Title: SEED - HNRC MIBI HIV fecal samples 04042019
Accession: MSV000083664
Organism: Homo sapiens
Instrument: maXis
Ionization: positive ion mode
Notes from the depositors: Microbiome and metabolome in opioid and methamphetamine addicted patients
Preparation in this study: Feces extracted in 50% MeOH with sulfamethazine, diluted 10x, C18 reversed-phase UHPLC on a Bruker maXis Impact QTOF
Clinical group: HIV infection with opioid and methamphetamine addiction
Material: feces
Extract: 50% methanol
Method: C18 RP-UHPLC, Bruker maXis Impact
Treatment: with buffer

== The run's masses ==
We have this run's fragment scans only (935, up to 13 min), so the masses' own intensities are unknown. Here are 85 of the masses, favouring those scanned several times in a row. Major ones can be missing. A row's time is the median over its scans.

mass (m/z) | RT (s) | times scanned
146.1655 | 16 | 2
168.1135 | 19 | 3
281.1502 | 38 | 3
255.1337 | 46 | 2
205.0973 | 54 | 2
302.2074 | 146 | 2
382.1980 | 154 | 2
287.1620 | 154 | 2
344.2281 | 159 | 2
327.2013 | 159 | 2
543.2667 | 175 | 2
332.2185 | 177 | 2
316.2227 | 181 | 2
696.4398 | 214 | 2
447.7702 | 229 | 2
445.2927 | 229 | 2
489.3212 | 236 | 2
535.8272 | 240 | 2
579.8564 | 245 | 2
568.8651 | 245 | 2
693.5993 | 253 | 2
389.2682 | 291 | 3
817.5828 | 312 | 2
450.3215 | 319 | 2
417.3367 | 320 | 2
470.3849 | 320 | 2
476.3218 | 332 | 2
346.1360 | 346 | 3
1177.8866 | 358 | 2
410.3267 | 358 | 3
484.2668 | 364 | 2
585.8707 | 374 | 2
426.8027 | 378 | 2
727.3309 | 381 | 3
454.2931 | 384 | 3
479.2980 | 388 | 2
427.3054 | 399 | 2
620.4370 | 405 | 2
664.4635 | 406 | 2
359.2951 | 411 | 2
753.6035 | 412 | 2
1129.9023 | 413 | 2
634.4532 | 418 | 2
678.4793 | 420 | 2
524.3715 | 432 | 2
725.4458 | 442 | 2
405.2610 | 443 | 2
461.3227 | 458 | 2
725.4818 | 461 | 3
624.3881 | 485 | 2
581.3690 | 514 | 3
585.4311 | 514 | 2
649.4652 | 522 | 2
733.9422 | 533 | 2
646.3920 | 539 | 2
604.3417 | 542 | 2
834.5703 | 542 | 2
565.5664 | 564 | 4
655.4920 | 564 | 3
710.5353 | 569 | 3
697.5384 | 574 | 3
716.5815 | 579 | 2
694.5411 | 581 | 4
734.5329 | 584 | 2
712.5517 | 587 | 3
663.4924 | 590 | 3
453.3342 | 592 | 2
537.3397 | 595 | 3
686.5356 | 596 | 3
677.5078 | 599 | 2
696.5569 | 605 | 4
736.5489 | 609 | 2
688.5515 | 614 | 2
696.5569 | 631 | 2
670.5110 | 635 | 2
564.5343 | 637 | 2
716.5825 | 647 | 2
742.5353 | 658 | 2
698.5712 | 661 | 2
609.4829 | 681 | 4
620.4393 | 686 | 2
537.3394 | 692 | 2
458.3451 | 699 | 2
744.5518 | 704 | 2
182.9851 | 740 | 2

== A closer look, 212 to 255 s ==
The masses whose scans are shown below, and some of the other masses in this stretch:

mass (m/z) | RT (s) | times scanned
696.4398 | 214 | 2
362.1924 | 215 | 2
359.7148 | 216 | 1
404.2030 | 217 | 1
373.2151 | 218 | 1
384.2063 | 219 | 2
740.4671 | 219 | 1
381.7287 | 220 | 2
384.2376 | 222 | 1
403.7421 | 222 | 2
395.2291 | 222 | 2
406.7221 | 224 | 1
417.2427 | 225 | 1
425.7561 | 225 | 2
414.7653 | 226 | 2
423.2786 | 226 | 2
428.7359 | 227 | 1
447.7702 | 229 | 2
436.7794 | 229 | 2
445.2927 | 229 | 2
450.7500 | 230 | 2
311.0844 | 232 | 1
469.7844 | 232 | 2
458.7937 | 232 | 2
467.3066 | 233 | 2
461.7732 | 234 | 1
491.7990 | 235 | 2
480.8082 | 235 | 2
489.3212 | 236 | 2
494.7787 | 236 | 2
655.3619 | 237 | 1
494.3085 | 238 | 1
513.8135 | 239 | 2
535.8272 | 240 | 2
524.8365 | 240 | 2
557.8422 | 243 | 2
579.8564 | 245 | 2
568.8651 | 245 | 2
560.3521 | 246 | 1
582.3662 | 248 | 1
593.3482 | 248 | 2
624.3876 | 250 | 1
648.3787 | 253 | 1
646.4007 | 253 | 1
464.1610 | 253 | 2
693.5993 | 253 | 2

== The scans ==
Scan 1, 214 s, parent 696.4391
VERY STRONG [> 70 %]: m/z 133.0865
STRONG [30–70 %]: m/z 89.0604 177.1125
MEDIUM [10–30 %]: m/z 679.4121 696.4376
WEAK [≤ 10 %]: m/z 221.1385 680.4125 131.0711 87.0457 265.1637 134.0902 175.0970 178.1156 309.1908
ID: Likely HO-PEG15-OH, OCCOCCOCCOCCOCCOCCOCCOCCOCCOCCOCCOCCOCCOCCOCCO (C30H62O16, [M+NH4]+). Estimated probability 0.76. Class: Organooxygen compounds.
Annotated peaks: 89.0604 = C4H9O2+ (*CCOCCO) | 131.0711 = C6H11O3+ | 133.0865 = C6H13O3+ (*CCOCCOCCO) | 175.0970 = C8H15O4+ | 177.1125 = C8H17O4+ (*CCOCCOCCOCCO) | 221.1385 = C10H21O5+ (*CCOCCOCCOCCOCCO) | 679.4121 = C30H63O16+ | 696.4376 = precursor
Structure candidates for C30H62O16 [M+NH4]+, most likely first: HO-PEG15-OH, OCCOCCOCCOCCOCCOCCOCCOCCOCCOCCOCCOCCOCCOCCOCCO: 0.76 | none of these: 0.24

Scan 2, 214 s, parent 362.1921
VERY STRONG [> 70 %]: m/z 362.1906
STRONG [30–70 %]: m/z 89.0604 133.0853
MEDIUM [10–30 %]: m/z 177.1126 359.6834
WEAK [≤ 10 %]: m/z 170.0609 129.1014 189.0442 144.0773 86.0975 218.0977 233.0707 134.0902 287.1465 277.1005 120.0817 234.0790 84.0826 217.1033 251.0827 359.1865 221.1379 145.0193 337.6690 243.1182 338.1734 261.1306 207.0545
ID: Fragments with one fitting formula: 144.0773 C5H10N3O2+, 89.0604 C4H9O2+. Commonly read as 89.0604 (polyethylene glycol unit), though other structures fit.

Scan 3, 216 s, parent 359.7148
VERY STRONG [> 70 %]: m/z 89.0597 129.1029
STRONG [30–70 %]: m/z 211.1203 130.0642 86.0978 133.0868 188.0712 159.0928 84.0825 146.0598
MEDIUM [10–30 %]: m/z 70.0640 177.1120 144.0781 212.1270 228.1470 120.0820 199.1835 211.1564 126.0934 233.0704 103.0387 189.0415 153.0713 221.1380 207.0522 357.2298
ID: Fragments with one fitting formula: 129.1029 C6H13N2O+, 103.0387 C4H7O3+, 89.0597 C4H9O2+. Commonly read as 89.0597 (polyethylene glycol unit), though other structures fit.

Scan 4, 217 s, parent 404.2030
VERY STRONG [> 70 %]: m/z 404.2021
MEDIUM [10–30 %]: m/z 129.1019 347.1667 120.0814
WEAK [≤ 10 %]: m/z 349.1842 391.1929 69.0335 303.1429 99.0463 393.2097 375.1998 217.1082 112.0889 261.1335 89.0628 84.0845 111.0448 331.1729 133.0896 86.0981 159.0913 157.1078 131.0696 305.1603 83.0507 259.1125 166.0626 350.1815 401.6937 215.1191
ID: Fragments with one fitting formula: 120.0814 C8H10N+, 69.0335 C4H5O+. Commonly read as 120.0814 (phenylalanine immonium), though other structures fit.

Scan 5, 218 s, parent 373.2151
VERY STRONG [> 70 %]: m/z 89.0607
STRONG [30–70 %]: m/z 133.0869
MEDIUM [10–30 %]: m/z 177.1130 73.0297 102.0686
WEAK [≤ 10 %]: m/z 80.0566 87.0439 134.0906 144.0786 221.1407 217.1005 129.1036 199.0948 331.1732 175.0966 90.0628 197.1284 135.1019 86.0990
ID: Likely magnesium adduct ion: MgC17H35NO4S+. Estimated probability 0.54.

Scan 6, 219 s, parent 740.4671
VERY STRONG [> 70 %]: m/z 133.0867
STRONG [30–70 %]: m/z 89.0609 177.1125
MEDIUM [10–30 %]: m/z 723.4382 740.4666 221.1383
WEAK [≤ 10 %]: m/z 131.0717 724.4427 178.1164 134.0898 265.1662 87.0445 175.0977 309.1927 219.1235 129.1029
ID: [M+NH4]+ of C32H66O17; best candidate, uncertain: HO-PEG16-OH, OCCOCCOCCOCCOCCOCCOCCOCCOCCOCCOCCOCCOCCOCCOCCOCCO. Estimated probability 0.68. Class: Organooxygen compounds.
Annotated peaks: 87.0445 = C4H7O2+ | 133.0867 = C6H13O3+ | 175.0977 = C8H15O4+ | 177.1125 = C8H17O4+ | 219.1235 = C10H19O5+ | 221.1383 = C10H21O5+ | 723.4382 = C32H67O17+ | 740.4666 = precursor
Structure candidates for C32H66O17 [M+NH4]+, most likely first: HO-PEG16-OH, OCCOCCOCCOCCOCCOCCOCCOCCOCCOCCOCCOCCOCCOCCOCCOCCO: 0.68 | none of these: 0.32

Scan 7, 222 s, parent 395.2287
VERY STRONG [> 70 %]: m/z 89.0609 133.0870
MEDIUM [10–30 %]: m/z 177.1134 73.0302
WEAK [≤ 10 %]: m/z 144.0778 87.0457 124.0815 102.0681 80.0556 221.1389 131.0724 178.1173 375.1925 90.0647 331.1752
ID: Likely magnesium adduct ion: MgC18H33N3O5+. Estimated probability 0.52.

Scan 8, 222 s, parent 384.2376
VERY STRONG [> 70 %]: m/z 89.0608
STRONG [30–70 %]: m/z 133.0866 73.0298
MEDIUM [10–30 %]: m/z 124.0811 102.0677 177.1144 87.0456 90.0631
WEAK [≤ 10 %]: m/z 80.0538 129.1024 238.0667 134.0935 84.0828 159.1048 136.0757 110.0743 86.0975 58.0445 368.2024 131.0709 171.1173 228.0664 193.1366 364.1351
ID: Fragments with one fitting formula: 133.0866 C6H13O3+, 129.1024 C6H13N2O+. Commonly read as 133.0866 (polyethylene glycol unit), though other structures fit.

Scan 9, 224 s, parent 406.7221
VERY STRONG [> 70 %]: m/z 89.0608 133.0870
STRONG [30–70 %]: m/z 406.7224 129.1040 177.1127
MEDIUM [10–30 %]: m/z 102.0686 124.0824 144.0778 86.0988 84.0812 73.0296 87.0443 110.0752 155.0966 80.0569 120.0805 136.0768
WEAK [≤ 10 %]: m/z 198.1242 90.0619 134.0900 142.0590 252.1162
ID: Fragments with one fitting formula: 120.0805 C8H10N+, 87.0443 C4H7O2+, 84.0812 C5H10N+. Commonly read as 84.0812 (lysine or pipecolate immonium), though other structures fit.

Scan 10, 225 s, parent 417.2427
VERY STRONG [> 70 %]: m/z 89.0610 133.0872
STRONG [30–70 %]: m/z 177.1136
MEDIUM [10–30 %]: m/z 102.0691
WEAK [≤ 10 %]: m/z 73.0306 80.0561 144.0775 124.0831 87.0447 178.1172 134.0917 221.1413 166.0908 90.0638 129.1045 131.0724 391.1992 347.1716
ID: Likely magnesium adduct ion: MgC13H37N4O9+. Estimated probability 0.59.

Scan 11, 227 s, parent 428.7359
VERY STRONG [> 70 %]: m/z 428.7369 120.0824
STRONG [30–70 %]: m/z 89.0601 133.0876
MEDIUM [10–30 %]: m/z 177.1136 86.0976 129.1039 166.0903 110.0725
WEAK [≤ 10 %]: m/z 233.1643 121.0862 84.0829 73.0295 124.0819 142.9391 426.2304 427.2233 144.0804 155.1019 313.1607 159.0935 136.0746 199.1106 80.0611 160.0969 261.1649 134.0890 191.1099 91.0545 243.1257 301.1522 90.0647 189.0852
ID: Fragments with one fitting formula: 160.0969 C7H14NO3+, 144.0804 C10H10N+, 91.0545 C7H7+, 89.0601 C4H9O2+. Commonly read as 89.0601 (polyethylene glycol unit), though other structures fit.

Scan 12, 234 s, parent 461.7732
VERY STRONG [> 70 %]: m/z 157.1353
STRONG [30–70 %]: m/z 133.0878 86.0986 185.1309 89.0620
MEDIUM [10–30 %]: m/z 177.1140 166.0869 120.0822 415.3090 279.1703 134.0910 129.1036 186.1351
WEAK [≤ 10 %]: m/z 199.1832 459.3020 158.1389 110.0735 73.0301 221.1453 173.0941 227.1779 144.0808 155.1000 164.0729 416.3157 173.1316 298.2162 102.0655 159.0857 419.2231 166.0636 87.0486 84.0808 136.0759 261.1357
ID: Fragments with one fitting formula: 166.0869 C9H12NO2+, 144.0808 C10H10N+.

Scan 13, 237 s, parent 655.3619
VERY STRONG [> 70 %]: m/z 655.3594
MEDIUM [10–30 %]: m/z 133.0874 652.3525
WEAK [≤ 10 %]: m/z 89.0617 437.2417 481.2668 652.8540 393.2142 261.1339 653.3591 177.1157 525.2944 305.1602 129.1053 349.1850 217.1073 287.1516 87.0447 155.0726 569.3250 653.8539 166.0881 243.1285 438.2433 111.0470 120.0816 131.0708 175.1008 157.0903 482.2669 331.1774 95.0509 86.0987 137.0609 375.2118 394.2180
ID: Fragments with one fitting formula: 131.0708 C6H11O3+, 87.0447 C4H7O2+.

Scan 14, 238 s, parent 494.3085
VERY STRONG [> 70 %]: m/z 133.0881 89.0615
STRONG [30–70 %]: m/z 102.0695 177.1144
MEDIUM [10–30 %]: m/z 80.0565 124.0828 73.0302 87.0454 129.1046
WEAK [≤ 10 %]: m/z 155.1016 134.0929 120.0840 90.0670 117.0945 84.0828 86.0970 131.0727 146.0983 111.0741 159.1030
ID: Best ion formula, uncertain: C23H40N7O5+. The call may need more than this one scan.

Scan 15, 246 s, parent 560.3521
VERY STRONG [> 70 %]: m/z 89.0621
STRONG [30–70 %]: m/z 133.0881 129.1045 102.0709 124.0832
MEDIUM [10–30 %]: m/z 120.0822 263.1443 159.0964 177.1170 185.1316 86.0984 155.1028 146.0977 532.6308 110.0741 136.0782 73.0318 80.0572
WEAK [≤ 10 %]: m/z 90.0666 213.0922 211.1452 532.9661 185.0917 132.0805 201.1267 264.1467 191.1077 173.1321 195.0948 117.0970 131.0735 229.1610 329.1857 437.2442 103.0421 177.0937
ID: Fragments with one fitting formula: 173.1321 C13H17+, 132.0805 C9H10N+.

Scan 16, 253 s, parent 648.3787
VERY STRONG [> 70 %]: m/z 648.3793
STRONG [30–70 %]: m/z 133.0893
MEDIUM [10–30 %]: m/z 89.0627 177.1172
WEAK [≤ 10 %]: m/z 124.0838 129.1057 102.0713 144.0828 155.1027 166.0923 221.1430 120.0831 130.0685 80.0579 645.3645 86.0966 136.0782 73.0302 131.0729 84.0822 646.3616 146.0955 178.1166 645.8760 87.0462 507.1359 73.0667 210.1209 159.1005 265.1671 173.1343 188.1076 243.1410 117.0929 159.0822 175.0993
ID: Best ion formula, uncertain: C28H58NO15+. The call may need more than this one scan.

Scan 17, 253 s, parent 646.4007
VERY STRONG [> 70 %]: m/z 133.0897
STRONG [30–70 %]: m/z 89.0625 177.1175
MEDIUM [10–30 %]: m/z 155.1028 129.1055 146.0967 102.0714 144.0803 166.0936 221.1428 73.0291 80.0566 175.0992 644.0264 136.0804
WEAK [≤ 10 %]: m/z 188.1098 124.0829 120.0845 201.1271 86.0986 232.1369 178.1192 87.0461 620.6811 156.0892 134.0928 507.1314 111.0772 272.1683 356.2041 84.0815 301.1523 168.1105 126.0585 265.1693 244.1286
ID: Best ion formula, uncertain: C29H60NO14+. The call may need more than this one scan. Some main peaks are unassigned, so the spectrum may be mixed.

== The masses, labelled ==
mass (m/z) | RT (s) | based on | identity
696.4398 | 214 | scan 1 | likely HO-PEG15-OH, C30H62O16 [M+NH4]+, usually a lab contaminant
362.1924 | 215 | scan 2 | unlabelled
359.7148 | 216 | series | probably a PEG-type polymer or detergent, in a series 44.026 Da apart in neutral mass
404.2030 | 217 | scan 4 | unlabelled
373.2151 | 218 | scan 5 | probably a magnesium adduct ion
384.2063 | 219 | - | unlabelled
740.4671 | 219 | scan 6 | tentatively HO-PEG16-OH, C32H66O17 [M+NH4]+, usually a lab contaminant
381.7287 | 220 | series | probably a PEG-type polymer or detergent, in a series 44.026 Da apart in neutral mass
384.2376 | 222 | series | probably a PEG-type polymer or detergent, in a series 44.026 Da apart in neutral mass
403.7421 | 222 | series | probably a PEG-type polymer or detergent, in a series 44.026 Da apart in neutral mass
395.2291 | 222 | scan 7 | probably a magnesium adduct ion
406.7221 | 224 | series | probably a PEG-type polymer or detergent, in a series 44.026 Da apart in neutral mass
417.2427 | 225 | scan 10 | probably a magnesium adduct ion
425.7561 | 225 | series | probably a PEG-type polymer or detergent, in a series 44.026 Da apart in neutral mass
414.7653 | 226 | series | probably a PEG-type polymer or detergent, in a series 44.026 Da apart in neutral mass
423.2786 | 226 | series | probably a PEG-type polymer or detergent, in a series 44.026 Da apart in neutral mass
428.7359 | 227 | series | probably a PEG-type polymer or detergent, in a series 44.026 Da apart in neutral mass
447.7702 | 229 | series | probably a PEG-type polymer or detergent, in a series 44.026 Da apart in neutral mass
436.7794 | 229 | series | probably a PEG-type polymer or detergent, in a series 44.026 Da apart in neutral mass
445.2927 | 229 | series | probably a PEG-type polymer or detergent, in a series 44.026 Da apart in neutral mass
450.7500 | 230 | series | probably a PEG-type polymer or detergent, in a series 44.026 Da apart in neutral mass
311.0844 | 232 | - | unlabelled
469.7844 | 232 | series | probably a PEG-type polymer or detergent, in a series 44.026 Da apart in neutral mass
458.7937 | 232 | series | probably a PEG-type polymer or detergent, in a series 44.026 Da apart in neutral mass
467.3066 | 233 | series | probably a PEG-type polymer or detergent, in a series 44.026 Da apart in neutral mass
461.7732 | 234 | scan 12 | unlabelled
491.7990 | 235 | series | probably a PEG-type polymer or detergent, in a series 44.026 Da apart in neutral mass
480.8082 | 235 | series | probably a PEG-type polymer or detergent, in a series 44.026 Da apart in neutral mass
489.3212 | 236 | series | probably a PEG-type polymer or detergent, in a series 44.026 Da apart in neutral mass
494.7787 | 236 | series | probably a PEG-type polymer or detergent, in a series 44.026 Da apart in neutral mass
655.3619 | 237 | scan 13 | unlabelled
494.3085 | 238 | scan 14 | tentatively C23H40N7O5+
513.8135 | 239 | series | probably a PEG-type polymer or detergent, in a series 44.026 Da apart in neutral mass
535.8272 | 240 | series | probably a PEG-type polymer or detergent, in a series 44.026 Da apart in neutral mass
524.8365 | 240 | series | probably a PEG-type polymer or detergent, in a series 44.026 Da apart in neutral mass
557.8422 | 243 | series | probably a PEG-type polymer or detergent, in a series 44.026 Da apart in neutral mass
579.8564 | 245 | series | probably a PEG-type polymer or detergent, in a series 44.026 Da apart in neutral mass
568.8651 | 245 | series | probably a PEG-type polymer or detergent, in a series 44.026 Da apart in neutral mass
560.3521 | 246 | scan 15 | unlabelled
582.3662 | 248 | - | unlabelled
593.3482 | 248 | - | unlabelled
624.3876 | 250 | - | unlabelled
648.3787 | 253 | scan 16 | tentatively C28H58NO15+
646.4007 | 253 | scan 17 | tentatively C29H60NO14+ (the spectrum may be mixed)
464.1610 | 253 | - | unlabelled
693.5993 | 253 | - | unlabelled